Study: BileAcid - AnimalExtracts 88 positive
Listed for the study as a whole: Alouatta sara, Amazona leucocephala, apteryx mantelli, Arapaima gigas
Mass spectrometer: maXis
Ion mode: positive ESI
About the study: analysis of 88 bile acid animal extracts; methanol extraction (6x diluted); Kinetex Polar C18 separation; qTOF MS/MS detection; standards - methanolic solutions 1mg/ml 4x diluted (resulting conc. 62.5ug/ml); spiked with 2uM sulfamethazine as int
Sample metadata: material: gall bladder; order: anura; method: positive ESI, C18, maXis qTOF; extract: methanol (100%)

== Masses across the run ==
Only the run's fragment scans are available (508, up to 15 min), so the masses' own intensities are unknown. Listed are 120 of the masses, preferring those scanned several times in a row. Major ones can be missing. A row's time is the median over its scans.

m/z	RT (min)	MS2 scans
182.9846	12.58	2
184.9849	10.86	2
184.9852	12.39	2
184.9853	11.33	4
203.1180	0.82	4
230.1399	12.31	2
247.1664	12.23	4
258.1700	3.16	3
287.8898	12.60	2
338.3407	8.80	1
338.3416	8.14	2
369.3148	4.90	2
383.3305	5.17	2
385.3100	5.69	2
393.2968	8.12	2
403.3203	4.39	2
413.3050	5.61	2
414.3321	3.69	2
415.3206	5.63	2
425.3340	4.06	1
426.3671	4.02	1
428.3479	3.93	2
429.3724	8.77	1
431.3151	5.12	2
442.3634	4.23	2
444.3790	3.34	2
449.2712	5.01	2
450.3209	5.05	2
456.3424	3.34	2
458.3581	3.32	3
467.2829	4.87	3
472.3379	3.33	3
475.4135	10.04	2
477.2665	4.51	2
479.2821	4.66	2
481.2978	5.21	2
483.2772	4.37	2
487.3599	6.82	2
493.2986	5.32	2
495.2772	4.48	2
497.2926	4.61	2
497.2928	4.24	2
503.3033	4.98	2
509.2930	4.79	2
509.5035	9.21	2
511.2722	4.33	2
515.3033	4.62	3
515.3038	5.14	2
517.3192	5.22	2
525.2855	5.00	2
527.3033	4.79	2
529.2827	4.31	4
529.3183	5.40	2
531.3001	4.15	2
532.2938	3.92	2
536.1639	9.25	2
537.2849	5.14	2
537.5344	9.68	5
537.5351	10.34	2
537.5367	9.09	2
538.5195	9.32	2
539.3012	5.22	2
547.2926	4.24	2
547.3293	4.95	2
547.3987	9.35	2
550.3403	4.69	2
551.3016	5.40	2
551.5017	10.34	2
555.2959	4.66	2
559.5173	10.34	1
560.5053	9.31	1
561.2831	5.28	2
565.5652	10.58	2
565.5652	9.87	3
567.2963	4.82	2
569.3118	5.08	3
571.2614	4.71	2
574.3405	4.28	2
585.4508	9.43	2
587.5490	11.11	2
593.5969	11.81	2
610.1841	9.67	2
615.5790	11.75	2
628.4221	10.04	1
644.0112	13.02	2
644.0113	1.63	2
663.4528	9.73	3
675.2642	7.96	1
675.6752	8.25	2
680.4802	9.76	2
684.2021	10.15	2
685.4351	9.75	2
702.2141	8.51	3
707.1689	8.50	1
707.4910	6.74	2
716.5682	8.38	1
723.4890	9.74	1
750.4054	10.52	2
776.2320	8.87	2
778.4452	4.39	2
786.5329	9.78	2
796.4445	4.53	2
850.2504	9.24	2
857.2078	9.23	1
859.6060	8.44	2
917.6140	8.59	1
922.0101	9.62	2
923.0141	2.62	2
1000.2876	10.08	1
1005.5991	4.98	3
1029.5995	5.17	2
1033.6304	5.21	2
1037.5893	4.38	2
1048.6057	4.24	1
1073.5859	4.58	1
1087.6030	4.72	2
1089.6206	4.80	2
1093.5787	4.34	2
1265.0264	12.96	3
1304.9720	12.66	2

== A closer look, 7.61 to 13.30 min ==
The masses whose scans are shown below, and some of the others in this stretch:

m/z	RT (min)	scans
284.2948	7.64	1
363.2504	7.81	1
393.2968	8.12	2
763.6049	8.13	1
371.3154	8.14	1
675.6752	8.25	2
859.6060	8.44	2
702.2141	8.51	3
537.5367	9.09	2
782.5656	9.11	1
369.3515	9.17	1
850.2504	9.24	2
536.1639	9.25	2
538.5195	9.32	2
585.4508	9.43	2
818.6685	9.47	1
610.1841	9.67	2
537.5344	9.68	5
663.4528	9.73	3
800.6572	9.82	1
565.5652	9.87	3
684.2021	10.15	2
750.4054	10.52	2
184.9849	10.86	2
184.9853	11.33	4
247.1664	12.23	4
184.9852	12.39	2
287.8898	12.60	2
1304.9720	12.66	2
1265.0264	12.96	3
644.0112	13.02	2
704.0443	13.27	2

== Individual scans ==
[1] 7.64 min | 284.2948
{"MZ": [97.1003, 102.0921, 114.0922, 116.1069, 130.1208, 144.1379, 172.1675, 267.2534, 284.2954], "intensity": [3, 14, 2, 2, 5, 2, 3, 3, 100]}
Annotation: Ion C18H38NO+, likely [M+H]+ of C18H37NO; structure open. Confidence 0.93. Likely class: Fatty Acyls.
Possible structures for C18H37NO [M+H]+ (probability): N,N-dimethylhexadecanamide, CCCCCCCCCCCCCCCC(=O)N(C)C, p=16%; something else, p=84%
Assigned peaks: 97.1003 = C7H13+; 102.0921 = C5H12NO+; 116.1069 = C6H14NO+; 144.1379 = C8H18NO+; 284.2954 = precursor

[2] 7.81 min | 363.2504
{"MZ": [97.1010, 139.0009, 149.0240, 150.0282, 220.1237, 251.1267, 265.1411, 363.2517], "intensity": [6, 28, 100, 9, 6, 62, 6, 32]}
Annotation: Best ion formula, uncertain: C20H36NaO4+. The call may need more than this one scan.

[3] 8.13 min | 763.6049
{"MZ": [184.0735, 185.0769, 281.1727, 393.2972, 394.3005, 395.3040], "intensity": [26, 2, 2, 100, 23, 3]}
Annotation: The ion is C44H84NaO8+. Confidence 0.99.
Assigned peaks: 393.2972 = C22H42NaO4+

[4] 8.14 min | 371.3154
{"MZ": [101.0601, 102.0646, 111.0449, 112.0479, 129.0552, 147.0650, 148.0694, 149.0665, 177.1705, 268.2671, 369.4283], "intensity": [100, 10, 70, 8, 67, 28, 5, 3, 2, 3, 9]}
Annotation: Likely Di(2-ethylhexyl) adipate, CCCCC(CC)COC(=O)CCCCC(=O)OCC(CC)CCCC (C22H42O4, [M+H]+). Confidence 0.84.
Possible structures for C22H42O4 [M+H]+ (probability): Di(2-ethylhexyl) adipate, CCCCC(CC)COC(=O)CCCCC(=O)OCC(CC)CCCC, p=84%; something else, p=16%
Assigned peaks: 101.0601 = C5H9O2+; 129.0552 = C6H9O3+; 147.0650 = C6H11O4+

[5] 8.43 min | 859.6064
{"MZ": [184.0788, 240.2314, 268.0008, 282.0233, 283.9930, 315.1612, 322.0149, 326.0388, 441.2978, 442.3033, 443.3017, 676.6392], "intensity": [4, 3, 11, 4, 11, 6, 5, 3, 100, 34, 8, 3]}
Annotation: The ion is C52H84NaO8+. Confidence 0.99. Likely class: Benzene and substituted derivatives.

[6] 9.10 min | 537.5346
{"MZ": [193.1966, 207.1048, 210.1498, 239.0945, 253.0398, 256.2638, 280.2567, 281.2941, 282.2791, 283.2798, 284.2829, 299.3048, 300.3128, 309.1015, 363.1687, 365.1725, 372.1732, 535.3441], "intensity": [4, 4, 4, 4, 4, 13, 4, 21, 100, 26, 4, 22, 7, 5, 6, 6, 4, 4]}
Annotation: Ion C34H69N2O2+, likely [M+H]+ of C34H68N2O2; structure open. Confidence 0.97.
Possible structures for C34H68N2O2 [M+H]+ (probability): N-[2-(hexadecanoylamino)ethyl]hexadecanamide, CCCCCCCCCCCCCCCC(=O)NCCNC(=O)CCCCCCCCCCCCCCC, p=62%; something else, p=38%
Assigned peaks: 256.2638 = C16H34NO+; 281.2941 = C18H37N2+; 282.2791 = C18H36NO+; 299.3048 = C18H39N2O+

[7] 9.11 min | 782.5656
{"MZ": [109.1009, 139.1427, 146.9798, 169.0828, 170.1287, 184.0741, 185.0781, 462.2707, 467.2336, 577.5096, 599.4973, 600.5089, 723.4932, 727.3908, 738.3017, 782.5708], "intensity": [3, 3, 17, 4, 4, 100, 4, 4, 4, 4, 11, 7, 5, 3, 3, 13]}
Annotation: The ion is C42H82NNaO8P+.

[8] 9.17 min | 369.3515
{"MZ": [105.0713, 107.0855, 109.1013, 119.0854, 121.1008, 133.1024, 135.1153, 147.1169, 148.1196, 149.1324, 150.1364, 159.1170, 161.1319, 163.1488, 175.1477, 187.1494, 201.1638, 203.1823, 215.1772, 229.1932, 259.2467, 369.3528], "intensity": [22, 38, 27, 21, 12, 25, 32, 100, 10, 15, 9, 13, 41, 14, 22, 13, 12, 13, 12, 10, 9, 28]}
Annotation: The ion is C27H45+. Confidence 1.00. Likely class: Steroids and steroid derivatives.
Assigned peaks: 107.0855 = C8H11+; 109.1013 = C8H13+; 119.0854 = C9H11+; 121.1008 = C9H13+; 147.1169 = C11H15+; 149.1324 = C11H17+; 159.1170 = C12H15+; 161.1319 = C12H17+; 163.1488 = C12H19+; 175.1477 = C13H19+; 201.1638 = C15H21+; 369.3528 = precursor

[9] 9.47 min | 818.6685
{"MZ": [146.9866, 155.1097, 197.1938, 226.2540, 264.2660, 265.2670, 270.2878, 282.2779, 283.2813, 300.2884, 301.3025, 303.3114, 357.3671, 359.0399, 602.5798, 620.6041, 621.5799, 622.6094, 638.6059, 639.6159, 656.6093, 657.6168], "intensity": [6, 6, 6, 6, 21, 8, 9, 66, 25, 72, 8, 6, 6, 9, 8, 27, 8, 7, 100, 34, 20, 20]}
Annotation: Ion C46H92NO10+, likely [M+H]+ of C46H91NO10; structure open. Confidence 0.96. Likely class: Sphingolipids.
Assigned peaks: 282.2779 = C18H36NO+; 300.2884 = C18H38NO2+; 621.5799 = C40H77O4+; 638.6059 = C40H80NO4+; 656.6093 = C44H80O3+•; 657.6168 = C44H81O3+

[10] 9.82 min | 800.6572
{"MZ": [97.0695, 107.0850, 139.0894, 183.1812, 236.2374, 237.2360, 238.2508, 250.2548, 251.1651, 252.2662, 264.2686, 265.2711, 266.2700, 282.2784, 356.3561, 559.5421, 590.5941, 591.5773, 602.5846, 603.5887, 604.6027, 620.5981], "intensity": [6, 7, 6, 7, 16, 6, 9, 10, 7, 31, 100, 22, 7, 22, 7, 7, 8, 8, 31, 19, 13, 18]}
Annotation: Ion C46H90NO9+, likely [M+H]+ of C46H89NO9; structure open. Confidence 0.94.
Assigned peaks: 107.0850 = C8H11+; 236.2374 = C16H30N+; 264.2686 = C18H34N+; 282.2784 = C18H36NO+; 559.5421 = C38H71O2+; 602.5846 = C40H76NO2+; 604.6027 = C40H78NO2+; 620.5981 = C40H78NO3+

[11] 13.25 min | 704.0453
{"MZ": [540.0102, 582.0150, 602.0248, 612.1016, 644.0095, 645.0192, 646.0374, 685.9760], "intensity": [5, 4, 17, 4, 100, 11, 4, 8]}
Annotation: Level 4: C20H23ClF3N5O15 | [M+K]+.
Assigned peaks: 644.0095 = C17H18ClF2KN5O15+ (C3H5F lost); 645.0192 = C19H20ClF3KN3O14+•

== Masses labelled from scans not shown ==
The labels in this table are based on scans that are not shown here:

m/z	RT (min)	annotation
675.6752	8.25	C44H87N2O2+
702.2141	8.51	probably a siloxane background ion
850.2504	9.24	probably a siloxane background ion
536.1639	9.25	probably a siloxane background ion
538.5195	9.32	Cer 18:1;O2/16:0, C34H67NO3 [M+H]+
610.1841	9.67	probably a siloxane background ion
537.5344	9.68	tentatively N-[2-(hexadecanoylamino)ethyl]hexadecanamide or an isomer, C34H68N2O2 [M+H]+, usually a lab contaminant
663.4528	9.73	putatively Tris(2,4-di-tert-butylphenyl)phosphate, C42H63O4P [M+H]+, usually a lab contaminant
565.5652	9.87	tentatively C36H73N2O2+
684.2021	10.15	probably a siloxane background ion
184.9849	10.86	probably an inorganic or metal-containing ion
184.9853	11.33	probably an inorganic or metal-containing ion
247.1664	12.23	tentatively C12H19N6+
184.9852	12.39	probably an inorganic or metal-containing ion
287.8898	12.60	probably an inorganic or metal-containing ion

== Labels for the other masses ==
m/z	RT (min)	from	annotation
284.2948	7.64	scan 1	probably C18H37NO [M+H]+
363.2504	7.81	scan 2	tentatively C20H36NaO4+
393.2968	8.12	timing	probably [M+Na]+ of the molecule that gives 371.3154 (likely Di(2-ethylhexyl) adipate), usually a lab contaminant
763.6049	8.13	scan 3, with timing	probably [2M+Na]+ of the molecule that gives 371.3154 (likely Di(2-ethylhexyl) adipate), usually a lab contaminant
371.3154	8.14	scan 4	likely Di(2-ethylhexyl) adipate, C22H42O4 [M+H]+, usually a lab contaminant
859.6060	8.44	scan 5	C52H84NaO8+
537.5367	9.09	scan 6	probably C34H68N2O2 [M+H]+
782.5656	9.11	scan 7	probably C42H82NNaO8P+
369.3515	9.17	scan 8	C27H45+
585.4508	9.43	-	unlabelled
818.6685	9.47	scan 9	probably C46H91NO10 [M+H]+
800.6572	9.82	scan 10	probably C46H89NO9 [M+H]+
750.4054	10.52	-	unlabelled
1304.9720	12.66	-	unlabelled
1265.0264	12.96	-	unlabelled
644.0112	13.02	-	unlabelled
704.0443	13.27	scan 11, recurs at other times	probably C20H23ClF3N5O15 [M+K]+ (perhaps background, or a peak's tail)

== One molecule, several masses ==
- At 8.14 min, 3 masses probably come from one molecule, likely Di(2-ethylhexyl) adipate (C22H42O4), usually a lab contaminant: 371.3154 [M+H]+, 393.2968 [M+Na]+ and 763.6049 [2M+Na]+.